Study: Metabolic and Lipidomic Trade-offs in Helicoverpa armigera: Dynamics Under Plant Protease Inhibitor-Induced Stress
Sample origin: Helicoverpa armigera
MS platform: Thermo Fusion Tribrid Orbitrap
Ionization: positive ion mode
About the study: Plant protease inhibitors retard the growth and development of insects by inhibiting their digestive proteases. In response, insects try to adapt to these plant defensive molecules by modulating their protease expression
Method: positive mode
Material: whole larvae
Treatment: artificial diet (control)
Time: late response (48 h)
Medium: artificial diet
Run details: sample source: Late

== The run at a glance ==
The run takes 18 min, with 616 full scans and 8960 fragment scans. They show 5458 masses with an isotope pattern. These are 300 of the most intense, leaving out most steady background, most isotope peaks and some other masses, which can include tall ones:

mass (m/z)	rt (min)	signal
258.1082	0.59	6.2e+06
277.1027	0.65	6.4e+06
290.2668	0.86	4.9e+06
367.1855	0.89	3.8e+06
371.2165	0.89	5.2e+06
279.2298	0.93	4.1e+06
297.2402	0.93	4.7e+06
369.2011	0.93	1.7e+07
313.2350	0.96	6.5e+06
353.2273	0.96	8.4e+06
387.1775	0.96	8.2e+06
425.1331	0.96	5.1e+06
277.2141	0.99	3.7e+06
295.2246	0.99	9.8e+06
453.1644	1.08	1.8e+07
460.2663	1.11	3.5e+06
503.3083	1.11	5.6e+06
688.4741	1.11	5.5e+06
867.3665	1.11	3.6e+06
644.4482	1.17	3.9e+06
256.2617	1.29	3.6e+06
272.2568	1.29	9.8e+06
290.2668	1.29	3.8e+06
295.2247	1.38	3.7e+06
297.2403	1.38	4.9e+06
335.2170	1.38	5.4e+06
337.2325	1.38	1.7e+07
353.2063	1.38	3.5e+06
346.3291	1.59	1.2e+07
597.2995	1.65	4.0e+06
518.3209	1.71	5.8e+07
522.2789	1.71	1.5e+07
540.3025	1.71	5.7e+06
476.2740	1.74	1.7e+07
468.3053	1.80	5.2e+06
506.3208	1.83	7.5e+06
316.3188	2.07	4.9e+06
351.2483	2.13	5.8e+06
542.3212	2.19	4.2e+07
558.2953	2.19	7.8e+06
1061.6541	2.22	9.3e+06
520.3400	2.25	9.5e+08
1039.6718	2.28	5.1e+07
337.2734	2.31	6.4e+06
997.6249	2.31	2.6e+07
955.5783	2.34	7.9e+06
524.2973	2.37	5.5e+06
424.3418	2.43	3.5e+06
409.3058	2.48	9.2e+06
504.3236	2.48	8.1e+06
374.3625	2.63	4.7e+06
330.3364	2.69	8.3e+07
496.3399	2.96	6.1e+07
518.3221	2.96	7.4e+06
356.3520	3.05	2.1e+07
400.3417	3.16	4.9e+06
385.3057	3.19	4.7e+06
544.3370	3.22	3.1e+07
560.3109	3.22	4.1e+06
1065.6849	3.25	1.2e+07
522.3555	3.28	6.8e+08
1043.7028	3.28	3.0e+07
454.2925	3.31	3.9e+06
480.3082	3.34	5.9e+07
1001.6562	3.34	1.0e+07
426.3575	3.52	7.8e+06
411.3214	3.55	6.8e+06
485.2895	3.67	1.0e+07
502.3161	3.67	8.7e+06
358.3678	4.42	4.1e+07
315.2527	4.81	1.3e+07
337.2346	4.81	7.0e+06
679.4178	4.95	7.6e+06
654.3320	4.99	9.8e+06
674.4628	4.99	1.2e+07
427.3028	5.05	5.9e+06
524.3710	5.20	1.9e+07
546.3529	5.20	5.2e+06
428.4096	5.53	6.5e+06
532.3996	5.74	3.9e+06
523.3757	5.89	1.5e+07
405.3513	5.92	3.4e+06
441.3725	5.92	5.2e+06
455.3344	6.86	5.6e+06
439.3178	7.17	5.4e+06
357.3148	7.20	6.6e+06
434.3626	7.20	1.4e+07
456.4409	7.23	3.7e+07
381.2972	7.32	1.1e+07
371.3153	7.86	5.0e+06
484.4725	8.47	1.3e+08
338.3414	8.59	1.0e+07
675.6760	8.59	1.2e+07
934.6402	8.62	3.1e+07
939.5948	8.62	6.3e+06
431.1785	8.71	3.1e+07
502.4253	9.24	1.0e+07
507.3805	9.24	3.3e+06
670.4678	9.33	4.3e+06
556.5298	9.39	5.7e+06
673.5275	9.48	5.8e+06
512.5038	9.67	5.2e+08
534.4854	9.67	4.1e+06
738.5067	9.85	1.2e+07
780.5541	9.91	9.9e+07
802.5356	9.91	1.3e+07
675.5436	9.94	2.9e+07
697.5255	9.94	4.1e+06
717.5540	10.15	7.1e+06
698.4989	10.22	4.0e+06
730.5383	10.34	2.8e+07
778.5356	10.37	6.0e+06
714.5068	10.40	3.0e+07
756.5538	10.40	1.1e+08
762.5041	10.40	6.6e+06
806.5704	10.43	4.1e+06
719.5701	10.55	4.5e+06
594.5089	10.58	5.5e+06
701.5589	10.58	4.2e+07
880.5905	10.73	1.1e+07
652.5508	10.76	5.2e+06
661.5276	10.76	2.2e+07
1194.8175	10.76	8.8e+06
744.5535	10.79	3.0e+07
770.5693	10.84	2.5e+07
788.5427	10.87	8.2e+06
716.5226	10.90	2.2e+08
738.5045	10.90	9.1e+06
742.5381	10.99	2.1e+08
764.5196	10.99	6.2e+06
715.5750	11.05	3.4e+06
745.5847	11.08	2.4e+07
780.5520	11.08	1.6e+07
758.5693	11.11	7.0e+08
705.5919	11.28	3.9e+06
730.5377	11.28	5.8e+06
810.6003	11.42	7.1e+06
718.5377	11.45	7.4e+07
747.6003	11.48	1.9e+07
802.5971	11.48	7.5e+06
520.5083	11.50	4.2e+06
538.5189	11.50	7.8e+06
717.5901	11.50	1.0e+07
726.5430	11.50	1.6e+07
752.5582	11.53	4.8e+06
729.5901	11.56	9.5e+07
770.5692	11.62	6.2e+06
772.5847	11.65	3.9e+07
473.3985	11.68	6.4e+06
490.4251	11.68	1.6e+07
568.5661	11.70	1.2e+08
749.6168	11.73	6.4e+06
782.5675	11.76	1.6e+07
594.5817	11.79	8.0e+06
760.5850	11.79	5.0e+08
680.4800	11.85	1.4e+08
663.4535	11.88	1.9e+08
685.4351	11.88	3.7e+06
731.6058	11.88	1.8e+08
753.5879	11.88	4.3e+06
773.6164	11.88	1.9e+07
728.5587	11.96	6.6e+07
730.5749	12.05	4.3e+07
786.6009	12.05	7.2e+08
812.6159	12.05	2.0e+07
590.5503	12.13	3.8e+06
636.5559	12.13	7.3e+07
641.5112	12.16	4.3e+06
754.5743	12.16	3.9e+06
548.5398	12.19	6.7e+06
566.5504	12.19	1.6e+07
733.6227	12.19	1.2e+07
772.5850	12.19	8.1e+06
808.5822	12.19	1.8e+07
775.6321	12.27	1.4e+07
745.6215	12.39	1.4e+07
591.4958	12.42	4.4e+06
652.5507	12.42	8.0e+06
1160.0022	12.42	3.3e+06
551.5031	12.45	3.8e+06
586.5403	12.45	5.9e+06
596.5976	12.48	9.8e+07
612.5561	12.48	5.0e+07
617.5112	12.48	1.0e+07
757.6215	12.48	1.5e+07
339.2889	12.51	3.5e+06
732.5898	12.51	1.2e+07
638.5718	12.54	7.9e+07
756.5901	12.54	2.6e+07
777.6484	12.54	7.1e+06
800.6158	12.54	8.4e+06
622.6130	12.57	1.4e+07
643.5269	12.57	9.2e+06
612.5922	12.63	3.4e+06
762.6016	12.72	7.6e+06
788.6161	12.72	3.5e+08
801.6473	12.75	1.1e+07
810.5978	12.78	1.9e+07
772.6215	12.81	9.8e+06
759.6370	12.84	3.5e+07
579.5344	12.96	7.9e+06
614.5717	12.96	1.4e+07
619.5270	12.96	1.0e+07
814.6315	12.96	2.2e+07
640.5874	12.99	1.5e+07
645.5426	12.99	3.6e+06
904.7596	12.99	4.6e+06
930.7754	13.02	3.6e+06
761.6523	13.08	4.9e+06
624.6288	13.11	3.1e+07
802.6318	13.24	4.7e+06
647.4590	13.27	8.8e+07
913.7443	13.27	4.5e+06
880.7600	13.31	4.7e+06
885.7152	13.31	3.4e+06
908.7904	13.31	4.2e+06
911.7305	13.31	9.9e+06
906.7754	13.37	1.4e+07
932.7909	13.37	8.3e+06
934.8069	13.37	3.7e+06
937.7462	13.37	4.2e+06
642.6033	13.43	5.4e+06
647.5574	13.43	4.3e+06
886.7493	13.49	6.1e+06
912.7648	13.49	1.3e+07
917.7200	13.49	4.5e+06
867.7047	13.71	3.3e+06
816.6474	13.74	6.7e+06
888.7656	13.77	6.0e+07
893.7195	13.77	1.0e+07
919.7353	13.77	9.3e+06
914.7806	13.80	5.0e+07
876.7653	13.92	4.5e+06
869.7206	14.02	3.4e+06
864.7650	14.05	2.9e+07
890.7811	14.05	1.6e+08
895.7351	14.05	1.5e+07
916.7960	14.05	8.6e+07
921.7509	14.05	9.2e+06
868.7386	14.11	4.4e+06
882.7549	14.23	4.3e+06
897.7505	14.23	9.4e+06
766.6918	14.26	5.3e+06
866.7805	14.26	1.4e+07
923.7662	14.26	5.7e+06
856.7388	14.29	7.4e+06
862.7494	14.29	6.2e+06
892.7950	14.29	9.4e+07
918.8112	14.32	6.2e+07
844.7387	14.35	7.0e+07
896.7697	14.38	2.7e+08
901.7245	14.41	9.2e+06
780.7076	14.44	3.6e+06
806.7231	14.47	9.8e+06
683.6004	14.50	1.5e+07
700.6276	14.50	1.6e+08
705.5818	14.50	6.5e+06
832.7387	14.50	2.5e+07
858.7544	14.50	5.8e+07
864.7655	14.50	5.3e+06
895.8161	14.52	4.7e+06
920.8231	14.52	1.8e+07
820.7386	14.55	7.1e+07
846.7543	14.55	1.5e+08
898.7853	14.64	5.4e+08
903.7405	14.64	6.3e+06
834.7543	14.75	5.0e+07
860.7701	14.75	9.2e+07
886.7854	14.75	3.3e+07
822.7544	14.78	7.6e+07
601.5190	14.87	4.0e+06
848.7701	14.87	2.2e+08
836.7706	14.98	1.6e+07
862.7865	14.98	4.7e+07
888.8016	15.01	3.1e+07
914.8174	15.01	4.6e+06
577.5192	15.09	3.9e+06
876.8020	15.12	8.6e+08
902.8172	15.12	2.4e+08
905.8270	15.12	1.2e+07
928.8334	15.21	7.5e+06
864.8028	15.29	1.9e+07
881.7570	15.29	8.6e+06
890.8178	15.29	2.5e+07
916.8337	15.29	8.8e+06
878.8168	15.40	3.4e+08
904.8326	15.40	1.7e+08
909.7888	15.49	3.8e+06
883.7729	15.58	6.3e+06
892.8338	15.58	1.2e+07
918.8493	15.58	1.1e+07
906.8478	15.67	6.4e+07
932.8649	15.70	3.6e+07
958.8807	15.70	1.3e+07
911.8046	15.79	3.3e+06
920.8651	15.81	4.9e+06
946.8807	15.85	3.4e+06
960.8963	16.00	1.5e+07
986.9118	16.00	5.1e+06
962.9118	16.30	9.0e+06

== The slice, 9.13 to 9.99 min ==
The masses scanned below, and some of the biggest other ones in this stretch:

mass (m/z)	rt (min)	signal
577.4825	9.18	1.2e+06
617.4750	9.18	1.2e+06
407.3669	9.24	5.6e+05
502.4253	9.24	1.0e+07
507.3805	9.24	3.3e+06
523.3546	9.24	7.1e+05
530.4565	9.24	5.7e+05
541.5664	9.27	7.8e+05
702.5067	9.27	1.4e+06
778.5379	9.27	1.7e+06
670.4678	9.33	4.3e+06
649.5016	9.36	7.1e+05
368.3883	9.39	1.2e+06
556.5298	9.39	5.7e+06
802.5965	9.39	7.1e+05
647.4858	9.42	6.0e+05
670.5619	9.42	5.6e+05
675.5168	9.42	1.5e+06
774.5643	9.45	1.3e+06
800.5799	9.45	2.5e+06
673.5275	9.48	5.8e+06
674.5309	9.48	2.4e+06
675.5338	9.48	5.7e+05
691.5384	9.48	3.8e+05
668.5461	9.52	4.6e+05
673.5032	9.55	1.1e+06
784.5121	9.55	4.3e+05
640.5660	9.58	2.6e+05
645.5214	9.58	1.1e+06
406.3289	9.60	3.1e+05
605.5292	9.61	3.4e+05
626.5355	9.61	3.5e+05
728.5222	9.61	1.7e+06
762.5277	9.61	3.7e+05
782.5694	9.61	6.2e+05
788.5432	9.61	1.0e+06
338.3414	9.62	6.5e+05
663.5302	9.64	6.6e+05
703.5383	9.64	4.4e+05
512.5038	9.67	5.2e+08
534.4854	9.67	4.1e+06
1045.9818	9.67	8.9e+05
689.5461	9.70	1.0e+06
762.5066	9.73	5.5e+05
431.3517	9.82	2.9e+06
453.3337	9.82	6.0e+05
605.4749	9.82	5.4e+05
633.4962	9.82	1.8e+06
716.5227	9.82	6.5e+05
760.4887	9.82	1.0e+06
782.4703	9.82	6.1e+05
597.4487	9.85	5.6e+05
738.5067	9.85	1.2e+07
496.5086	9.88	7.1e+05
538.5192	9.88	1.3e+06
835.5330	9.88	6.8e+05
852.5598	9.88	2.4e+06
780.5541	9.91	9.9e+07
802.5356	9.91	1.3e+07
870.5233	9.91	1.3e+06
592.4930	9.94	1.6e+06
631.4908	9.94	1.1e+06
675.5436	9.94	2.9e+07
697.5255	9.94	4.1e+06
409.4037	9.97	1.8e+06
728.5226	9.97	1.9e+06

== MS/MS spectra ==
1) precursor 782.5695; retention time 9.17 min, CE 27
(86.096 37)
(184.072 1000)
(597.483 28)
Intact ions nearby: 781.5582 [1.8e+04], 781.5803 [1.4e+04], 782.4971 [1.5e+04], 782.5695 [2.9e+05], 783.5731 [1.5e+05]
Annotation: Likely formula C44H80NO8P ([M+H]+, ion C44H81NO8P+). Class: Glycerophospholipids.
Peak formulas, by exact mass:
  184.072 C5H15NO4P+

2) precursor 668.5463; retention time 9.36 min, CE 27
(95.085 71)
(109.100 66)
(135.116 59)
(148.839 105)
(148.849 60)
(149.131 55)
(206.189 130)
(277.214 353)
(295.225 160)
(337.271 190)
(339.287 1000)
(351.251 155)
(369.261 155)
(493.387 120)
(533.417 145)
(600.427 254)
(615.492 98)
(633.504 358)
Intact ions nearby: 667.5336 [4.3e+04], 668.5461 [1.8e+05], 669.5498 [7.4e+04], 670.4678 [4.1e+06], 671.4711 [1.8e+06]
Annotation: Ion formula probably C39H74NO7+.
Peak formulas, by exact mass:
  95.085 C7H11+
  109.100 C8H13+
  135.116 C10H15+
  149.131 C11H17+
  206.189 C14H24N+
  277.214 C18H29O2+
  295.225 C18H31O3+
  337.271 C21H37O3+
  339.287 C21H39O3+
  351.251 C21H35O4+
  369.261 C21H37O5+
  493.387 C30H53O5+
  615.492 C39H67O5+ (2 H2O + NH3 lost)
  633.504 C39H69O6+ (H2O + NH3 lost)

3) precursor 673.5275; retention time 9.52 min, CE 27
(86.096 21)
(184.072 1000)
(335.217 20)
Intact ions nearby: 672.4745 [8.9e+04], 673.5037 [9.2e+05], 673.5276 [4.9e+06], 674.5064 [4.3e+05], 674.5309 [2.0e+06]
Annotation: SM 32:2;O2, C37H73N2O6P, [M+H]+; sphingomyelin by its class-specific fragments. Sum composition; the individual chains are not resolved.
Peak formulas, by exact mass:
  184.072 C5H15NO4P+

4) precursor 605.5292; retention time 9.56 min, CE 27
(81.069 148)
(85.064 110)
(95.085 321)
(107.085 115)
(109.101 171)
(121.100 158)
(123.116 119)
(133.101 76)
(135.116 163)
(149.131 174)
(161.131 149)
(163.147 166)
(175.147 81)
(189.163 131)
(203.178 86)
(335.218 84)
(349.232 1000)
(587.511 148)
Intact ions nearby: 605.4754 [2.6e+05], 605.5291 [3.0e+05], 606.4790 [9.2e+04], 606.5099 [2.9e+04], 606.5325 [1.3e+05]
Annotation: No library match. Formula: undetermined. Small ions: 163.147 C12H19+, 161.131 C12H17+, 149.131 C11H17+, 135.116 C10H15+, 133.101 C10H13+, 123.116 C9H15+, 121.100 C9H13+, 109.101 C8H13+, 107.085 C8H11+, 95.085 C7H11+, 85.064 C5H9O+, 81.069 C6H9+.

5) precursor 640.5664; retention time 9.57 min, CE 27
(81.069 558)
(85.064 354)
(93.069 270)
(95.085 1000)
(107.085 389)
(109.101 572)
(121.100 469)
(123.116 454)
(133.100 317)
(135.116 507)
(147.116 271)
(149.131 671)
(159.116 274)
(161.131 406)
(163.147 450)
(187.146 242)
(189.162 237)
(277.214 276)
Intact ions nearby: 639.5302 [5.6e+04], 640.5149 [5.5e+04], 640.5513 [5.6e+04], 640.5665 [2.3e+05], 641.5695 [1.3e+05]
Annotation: Level 4: C42H74NO3+.
Peak formulas, by exact mass:
  81.069 C6H9+
  85.064 C5H9O+
  93.069 C7H9+
  95.085 C7H11+
  107.085 C8H11+
  109.101 C8H13+
  121.100 C9H13+
  123.116 C9H15+
  133.100 C10H13+
  135.116 C10H15+
  147.116 C11H15+
  149.131 C11H17+
  159.116 C12H15+
  161.131 C12H17+
  163.147 C12H19+
  187.146 C14H19+
  189.162 C14H21+
  277.214 C18H29O2+

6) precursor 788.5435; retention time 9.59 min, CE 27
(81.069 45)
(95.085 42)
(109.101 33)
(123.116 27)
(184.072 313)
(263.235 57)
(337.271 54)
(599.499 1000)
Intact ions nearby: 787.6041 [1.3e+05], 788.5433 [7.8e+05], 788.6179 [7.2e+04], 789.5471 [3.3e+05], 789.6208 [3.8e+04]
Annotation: The ion is C42H79NO10P+. Class: Glycerophospholipids.
Peak formulas, by exact mass:
  81.069 C6H9+
  95.085 C7H11+
  184.072 C5H15NO4P+
  263.235 C18H31O+
  337.271 C21H37O3+
  599.499 C39H67O4+

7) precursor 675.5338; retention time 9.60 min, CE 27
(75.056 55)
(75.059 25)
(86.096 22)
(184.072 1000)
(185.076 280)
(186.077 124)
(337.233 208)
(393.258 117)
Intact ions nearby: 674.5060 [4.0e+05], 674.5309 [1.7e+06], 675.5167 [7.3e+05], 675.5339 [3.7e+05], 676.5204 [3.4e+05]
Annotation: [M+H]+ of SM 32:2;O2, C37H73N2O6P. The selected precursor is its M+2 isotope peak. The spectrum may be mixed.

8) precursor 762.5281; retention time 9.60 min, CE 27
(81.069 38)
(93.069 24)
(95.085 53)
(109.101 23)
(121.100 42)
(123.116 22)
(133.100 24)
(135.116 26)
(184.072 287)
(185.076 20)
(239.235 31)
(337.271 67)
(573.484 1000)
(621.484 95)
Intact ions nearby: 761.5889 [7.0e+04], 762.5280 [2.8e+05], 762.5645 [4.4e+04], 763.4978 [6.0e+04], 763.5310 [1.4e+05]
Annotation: The ion is C40H77NO10P+. Class: Glycerophospholipids.
Peak formulas, by exact mass:
  95.085 C7H11+
  121.100 C9H13+
  184.072 C5H15NO4P+
  337.271 C21H37O3+
  573.484 C37H65O4+

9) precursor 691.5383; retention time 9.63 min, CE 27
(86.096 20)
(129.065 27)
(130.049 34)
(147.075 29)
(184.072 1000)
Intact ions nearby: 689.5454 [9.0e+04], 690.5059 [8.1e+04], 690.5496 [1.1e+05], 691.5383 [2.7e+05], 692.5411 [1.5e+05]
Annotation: Likely formula C37H75N2O7P ([M+H]+, ion C37H76N2O7P+).
Peak formulas, by exact mass:
  184.072 C5H15NO4P+

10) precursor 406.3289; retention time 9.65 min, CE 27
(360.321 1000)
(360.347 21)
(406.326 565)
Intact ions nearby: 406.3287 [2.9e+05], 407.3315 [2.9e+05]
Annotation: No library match. Formula: undetermined. Losses from the precursor: CH2O2 to 360.321.

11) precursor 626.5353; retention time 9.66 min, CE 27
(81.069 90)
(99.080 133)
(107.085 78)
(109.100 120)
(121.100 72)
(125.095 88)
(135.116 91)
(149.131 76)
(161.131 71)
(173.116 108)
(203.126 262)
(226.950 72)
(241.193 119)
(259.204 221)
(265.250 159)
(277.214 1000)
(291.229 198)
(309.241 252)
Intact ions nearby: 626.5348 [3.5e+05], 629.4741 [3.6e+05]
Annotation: Likely formula C37H68O6 ([M+NH4]+, ion C37H72NO6+).
Peak formulas, by exact mass:
  81.069 C6H9+
  99.080 C6H11O+
  107.085 C8H11+
  109.100 C8H13+
  121.100 C9H13+
  125.095 C8H13O+
  135.116 C10H15+
  149.131 C11H17+
  161.131 C12H17+
  173.116 C9H17O3+
  203.126 C10H19O4+
  241.193 C18H25+
  259.204 C18H27O+
  265.250 C18H33O+
  277.214 C18H29O2+
  291.229 C19H31O2+
  309.241 C19H33O3+

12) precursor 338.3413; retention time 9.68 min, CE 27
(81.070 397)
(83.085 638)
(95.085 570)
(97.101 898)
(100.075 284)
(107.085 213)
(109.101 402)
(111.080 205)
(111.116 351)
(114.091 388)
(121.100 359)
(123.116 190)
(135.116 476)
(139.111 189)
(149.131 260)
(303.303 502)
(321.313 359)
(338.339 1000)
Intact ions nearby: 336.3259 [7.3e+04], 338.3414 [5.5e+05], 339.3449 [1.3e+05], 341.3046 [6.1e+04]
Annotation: Likely formula C22H43NO ([M+H]+, ion C22H44NO+).
Peak formulas, by exact mass:
  81.070 C6H9+
  83.085 C6H11+
  95.085 C7H11+
  97.101 C7H13+
  100.075 C5H10NO+
  107.085 C8H11+
  109.101 C8H13+
  111.080 C7H11O+
  111.116 C8H15+
  114.091 C6H12NO+
  121.100 C9H13+
  123.116 C9H15+
  135.116 C10H15+
  139.111 C9H15O+
  149.131 C11H17+
  303.303 C22H39+ (H2O + NH3 lost)
  321.313 C22H41O+ (NH3 lost)
  338.339 precursor

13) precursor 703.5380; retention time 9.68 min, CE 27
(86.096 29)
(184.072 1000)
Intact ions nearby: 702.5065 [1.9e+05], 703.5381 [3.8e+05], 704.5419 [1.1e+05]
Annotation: Tentatively the lipid SM 33:2;O3 (C38H75N2O7P, [M+H]+).
Peak formulas, by exact mass:
  184.072 C5H15NO4P+

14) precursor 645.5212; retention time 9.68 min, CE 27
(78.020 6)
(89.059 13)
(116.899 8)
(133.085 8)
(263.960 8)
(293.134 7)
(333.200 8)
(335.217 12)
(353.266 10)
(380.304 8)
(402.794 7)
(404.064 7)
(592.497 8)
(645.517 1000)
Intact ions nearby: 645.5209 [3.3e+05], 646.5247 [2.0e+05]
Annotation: Comes out with scan 5, and together they fit one molecule, C42H70O3, as [M+NH4]+ there and [M+Na]+ here. From this scan alone: Ion formula probably C39H69N2O5+. Another ion of the same compound would help confirm this.

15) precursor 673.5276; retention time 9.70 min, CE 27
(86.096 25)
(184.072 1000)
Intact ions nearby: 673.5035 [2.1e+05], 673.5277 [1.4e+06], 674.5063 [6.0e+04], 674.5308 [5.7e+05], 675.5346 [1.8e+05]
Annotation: Likely formula C37H73N2O6P ([M+H]+, ion C37H74N2O6P+).
Peak formulas, by exact mass:
  184.072 C5H15NO4P+

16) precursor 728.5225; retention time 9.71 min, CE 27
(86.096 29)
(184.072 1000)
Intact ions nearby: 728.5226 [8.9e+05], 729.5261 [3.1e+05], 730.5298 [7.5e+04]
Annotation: [M+H]+ of PC 32:3, C40H74NO8P.
Peak formulas, by exact mass:
  184.072 C5H15NO4P+

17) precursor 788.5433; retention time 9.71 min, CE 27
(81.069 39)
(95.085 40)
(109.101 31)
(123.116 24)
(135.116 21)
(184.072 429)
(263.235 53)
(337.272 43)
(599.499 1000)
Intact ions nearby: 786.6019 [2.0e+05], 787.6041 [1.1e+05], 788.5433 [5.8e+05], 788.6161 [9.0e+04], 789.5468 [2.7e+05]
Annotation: The ion is C42H79NO10P+. Class: Glycerophospholipids.
Peak formulas, by exact mass:
  95.085 C7H11+
  184.072 C5H15NO4P+
  263.235 C18H31O+
  337.272 C21H37O3+
  599.499 C39H67O4+

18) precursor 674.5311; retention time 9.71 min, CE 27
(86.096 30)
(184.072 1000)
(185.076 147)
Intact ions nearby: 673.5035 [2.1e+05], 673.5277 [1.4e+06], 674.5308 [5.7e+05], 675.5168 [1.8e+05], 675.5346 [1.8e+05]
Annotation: [M+H]+ of SM 32:2;O2, C37H73N2O6P. The selected precursor is its M+1 isotope peak.

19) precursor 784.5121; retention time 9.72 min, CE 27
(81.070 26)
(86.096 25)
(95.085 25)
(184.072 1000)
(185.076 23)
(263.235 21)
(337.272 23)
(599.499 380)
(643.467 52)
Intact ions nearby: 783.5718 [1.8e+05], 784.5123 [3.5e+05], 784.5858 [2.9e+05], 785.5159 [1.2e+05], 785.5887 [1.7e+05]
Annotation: Likely formula C42H74NO10P ([M+H]+, ion C42H75NO10P+).
Peak formulas, by exact mass:
  184.072 C5H15NO4P+
  599.499 C39H67O4+
  643.467 C36H68O7P+

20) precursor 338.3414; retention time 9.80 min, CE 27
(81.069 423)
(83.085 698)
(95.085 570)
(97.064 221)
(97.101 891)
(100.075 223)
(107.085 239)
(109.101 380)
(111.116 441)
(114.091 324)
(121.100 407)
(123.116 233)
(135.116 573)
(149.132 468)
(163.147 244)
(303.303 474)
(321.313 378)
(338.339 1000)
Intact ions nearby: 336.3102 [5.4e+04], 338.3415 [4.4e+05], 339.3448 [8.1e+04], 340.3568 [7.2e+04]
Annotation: Likely formula C22H43NO ([M+H]+, ion C22H44NO+). Class: Fatty Acyls.
Peak formulas, by exact mass:
  81.069 C6H9+
  83.085 C6H11+
  95.085 C7H11+
  97.064 C6H9O+
  97.101 C7H13+
  100.075 C5H10NO+
  107.085 C8H11+
  109.101 C8H13+
  111.116 C8H15+
  114.091 C6H12NO+
  121.100 C9H13+
  123.116 C9H15+
  135.116 C10H15+
  149.132 C11H17+
  163.147 C12H19+
  303.303 C22H39+ (H2O + NH3 lost)
  321.313 C22H41O+ (NH3 lost)
  338.339 precursor

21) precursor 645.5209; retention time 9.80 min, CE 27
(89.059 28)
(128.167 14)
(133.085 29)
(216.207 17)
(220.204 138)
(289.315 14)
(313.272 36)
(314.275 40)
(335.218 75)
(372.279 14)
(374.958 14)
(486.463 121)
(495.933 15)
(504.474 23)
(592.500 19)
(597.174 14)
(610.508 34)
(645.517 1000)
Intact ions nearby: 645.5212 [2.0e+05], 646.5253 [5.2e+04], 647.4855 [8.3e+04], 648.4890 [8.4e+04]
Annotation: This mass peaks at the same time as that of scan 5, and the two masses fit one molecule, C42H70O3, as [M+NH4]+ there and [M+Na]+ here. Going by this scan only: Ion formula probably C39H69N2O5+. Another ion of the same compound would help confirm this.
Peak formulas, by exact mass:
  220.204 C15H26N+
  313.272 C19H37O3+
  486.463 C33H60NO+
  504.474 C33H62NO2+
  645.517 precursor

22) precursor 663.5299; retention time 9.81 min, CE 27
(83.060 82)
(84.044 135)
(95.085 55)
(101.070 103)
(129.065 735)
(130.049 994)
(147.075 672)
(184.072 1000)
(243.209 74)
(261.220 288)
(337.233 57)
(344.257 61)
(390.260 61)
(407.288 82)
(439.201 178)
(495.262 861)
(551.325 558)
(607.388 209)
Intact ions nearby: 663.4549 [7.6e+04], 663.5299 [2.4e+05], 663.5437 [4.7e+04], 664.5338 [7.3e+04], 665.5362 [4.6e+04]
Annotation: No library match. Formula: undetermined. Small ions: 147.075 C5H11N2O3+, 130.049 C5H8NO3+, 129.065 C5H9N2O2+, 101.070 C4H9N2O+, 95.085 C7H11+, 84.044 C4H6NO+, 83.060 C4H7N2+.

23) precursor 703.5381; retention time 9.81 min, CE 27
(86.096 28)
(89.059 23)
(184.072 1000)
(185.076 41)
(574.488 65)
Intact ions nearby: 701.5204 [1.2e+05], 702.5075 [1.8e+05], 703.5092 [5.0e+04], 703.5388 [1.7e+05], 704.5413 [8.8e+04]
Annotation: Tentatively the lipid SM 33:2;O3 (C38H75N2O7P, [M+H]+).
Peak formulas, by exact mass:
  184.072 C5H15NO4P+

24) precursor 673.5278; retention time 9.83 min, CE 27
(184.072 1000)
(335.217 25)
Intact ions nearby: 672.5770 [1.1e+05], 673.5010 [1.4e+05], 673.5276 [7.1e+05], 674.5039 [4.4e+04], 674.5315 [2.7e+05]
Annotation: sphingomyelin; SM 32:2;O2; C37H73N2O6P; [M+H]+. Sum composition; the individual chains are not resolved.
Peak formulas, by exact mass:
  184.072 C5H15NO4P+

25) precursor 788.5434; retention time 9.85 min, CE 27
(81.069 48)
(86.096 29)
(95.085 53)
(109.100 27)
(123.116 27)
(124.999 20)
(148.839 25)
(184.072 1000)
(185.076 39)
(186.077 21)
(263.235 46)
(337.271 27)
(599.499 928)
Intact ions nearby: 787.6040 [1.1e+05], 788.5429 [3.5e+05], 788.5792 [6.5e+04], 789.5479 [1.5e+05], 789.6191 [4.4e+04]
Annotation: The ion is C42H79NO10P+. Class: Glycerophospholipids.
Peak formulas, by exact mass:
  81.069 C6H9+
  95.085 C7H11+
  184.072 C5H15NO4P+
  263.235 C18H31O+
  599.499 C39H67O4+

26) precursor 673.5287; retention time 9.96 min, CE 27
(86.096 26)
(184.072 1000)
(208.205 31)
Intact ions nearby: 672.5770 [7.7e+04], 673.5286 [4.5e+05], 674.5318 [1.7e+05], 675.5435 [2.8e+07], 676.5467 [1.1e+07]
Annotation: Fragments are those of a sphingomyelin. Mass fits SM 32:2;O2, C37H73N2O6P, as [M+H]+. Only the total of carbons and double bonds is known.
Peak formulas, by exact mass:
  184.072 C5H15NO4P+

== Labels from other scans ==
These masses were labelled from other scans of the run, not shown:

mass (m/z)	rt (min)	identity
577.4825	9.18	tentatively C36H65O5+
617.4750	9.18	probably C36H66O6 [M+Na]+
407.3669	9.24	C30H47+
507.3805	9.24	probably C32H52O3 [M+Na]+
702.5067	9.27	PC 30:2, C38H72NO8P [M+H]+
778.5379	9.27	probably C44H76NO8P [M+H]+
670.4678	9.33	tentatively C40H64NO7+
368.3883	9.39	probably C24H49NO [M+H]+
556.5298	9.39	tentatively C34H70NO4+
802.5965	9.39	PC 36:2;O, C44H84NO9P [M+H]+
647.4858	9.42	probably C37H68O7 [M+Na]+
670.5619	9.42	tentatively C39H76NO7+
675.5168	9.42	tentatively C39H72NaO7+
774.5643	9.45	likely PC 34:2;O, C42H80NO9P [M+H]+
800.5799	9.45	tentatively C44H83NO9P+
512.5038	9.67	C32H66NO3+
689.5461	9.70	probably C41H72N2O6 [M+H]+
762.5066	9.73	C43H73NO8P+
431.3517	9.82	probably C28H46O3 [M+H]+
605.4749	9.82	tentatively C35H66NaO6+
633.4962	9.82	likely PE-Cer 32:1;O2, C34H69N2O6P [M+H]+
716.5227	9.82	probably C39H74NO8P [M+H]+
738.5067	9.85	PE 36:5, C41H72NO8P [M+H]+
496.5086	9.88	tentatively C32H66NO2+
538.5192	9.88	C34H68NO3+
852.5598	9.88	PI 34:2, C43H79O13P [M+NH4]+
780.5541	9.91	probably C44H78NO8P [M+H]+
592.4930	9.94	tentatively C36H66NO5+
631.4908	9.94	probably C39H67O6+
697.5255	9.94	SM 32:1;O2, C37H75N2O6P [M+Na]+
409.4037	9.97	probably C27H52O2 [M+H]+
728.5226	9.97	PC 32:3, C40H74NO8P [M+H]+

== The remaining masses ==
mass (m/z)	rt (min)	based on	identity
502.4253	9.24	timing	probably [M+NH4]+ of the molecule that gives 507.3805 (C32H52O3)
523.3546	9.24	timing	probably [M+K]+ of the molecule that gives 507.3805 (C32H52O3)
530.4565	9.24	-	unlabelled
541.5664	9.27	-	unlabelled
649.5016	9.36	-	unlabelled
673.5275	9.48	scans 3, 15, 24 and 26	SM 32:2;O2, C37H73N2O6P [M+H]+
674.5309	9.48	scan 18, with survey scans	probably an isotope peak of 673.5275
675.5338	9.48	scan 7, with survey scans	probably an isotope peak of 673.5275
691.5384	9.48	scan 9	probably C37H75N2O7P [M+H]+
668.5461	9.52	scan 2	tentatively C39H74NO7+
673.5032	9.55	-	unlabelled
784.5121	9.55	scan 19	probably C42H74NO10P [M+H]+
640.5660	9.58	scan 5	C42H74NO3+, which with 605.5292 fits [M+NH4]+ of C42H70O3
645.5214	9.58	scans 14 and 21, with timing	tentatively C39H69N2O5+, though it may just be [M+Na]+ of the molecule that gives 640.5660 (C42H70O3)
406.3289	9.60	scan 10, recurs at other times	unlabelled (perhaps background, or a peak's tail)
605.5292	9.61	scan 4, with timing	probably [M+H-H2O]+ of the molecule that gives 640.5660 (C42H70O3)
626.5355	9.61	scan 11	probably C37H68O6 [M+NH4]+
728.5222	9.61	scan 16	PC 32:3, C40H74NO8P [M+H]+
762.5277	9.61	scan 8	C40H77NO10P+
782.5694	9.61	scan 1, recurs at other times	probably C44H80NO8P [M+H]+ (perhaps background, or a peak's tail)
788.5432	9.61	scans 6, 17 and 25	C42H79NO10P+
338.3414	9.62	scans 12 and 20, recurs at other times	probably C22H43NO [M+H]+ (perhaps background, or a peak's tail)
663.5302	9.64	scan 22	unlabelled
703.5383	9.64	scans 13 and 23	tentatively SM 33:2;O3, C38H75N2O7P [M+H]+
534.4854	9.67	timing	probably [M+Na]+ of the molecule that gives 512.5038 (C32H65NO3)
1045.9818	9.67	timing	probably [2M+Na]+ of the molecule that gives 512.5038 (C32H65NO3)
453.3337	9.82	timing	probably [M+Na]+ of the molecule that gives 431.3517 (C28H46O3)
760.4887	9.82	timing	probably [M+Na]+ of the molecule that gives 738.5067 (PE 36:5)
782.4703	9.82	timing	probably [M+2Na-H]+ of the molecule that gives 738.5067 (PE 36:5)
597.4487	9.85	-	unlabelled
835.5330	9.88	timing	probably [M+H]+ of the molecule that gives 852.5598 (PI 34:2)
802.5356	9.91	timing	probably [M+Na]+ of the molecule that gives 780.5541 (C44H78NO8P)
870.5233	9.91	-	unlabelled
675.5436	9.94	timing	probably [M+H]+ of the molecule that gives 697.5255 (SM 32:1;O2)

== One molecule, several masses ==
- At 9.24 min, 3 masses probably come from one molecule, C32H52O3: 507.3805 [M+Na]+, 502.4253 [M+NH4]+ and 523.3546 [M+K]+.
- At 9.58 min, 2 masses probably come from one molecule, C42H70O3: 640.5660 [M+NH4]+ and 605.5292 [M+H-H2O]+.
- At 9.67 min, 3 masses probably come from one molecule, C32H65NO3: 512.5038 [M+H]+, 534.4854 [M+Na]+ and 1045.9818 [2M+Na]+.
- At 9.82 min, 2 masses probably come from one molecule, C28H46O3: 431.3517 [M+H]+ and 453.3337 [M+Na]+.
- At 9.85 min, 3 masses probably come from one molecule, PE 36:5 (C41H72NO8P): 738.5067 [M+H]+, 760.4887 [M+Na]+ and 782.4703 [M+2Na-H]+.
- At 9.88 min, 2 masses probably come from one molecule, PI 34:2 (C43H79O13P): 852.5598 [M+NH4]+ and 835.5330 [M+H]+.
- At 9.91 min, 2 masses probably come from one molecule, C44H78NO8P: 780.5541 [M+H]+ and 802.5356 [M+Na]+.
- At 9.94 min, 2 masses probably come from one molecule, SM 32:1;O2 (C37H75N2O6P): 697.5255 [M+Na]+ and 675.5436 [M+H]+.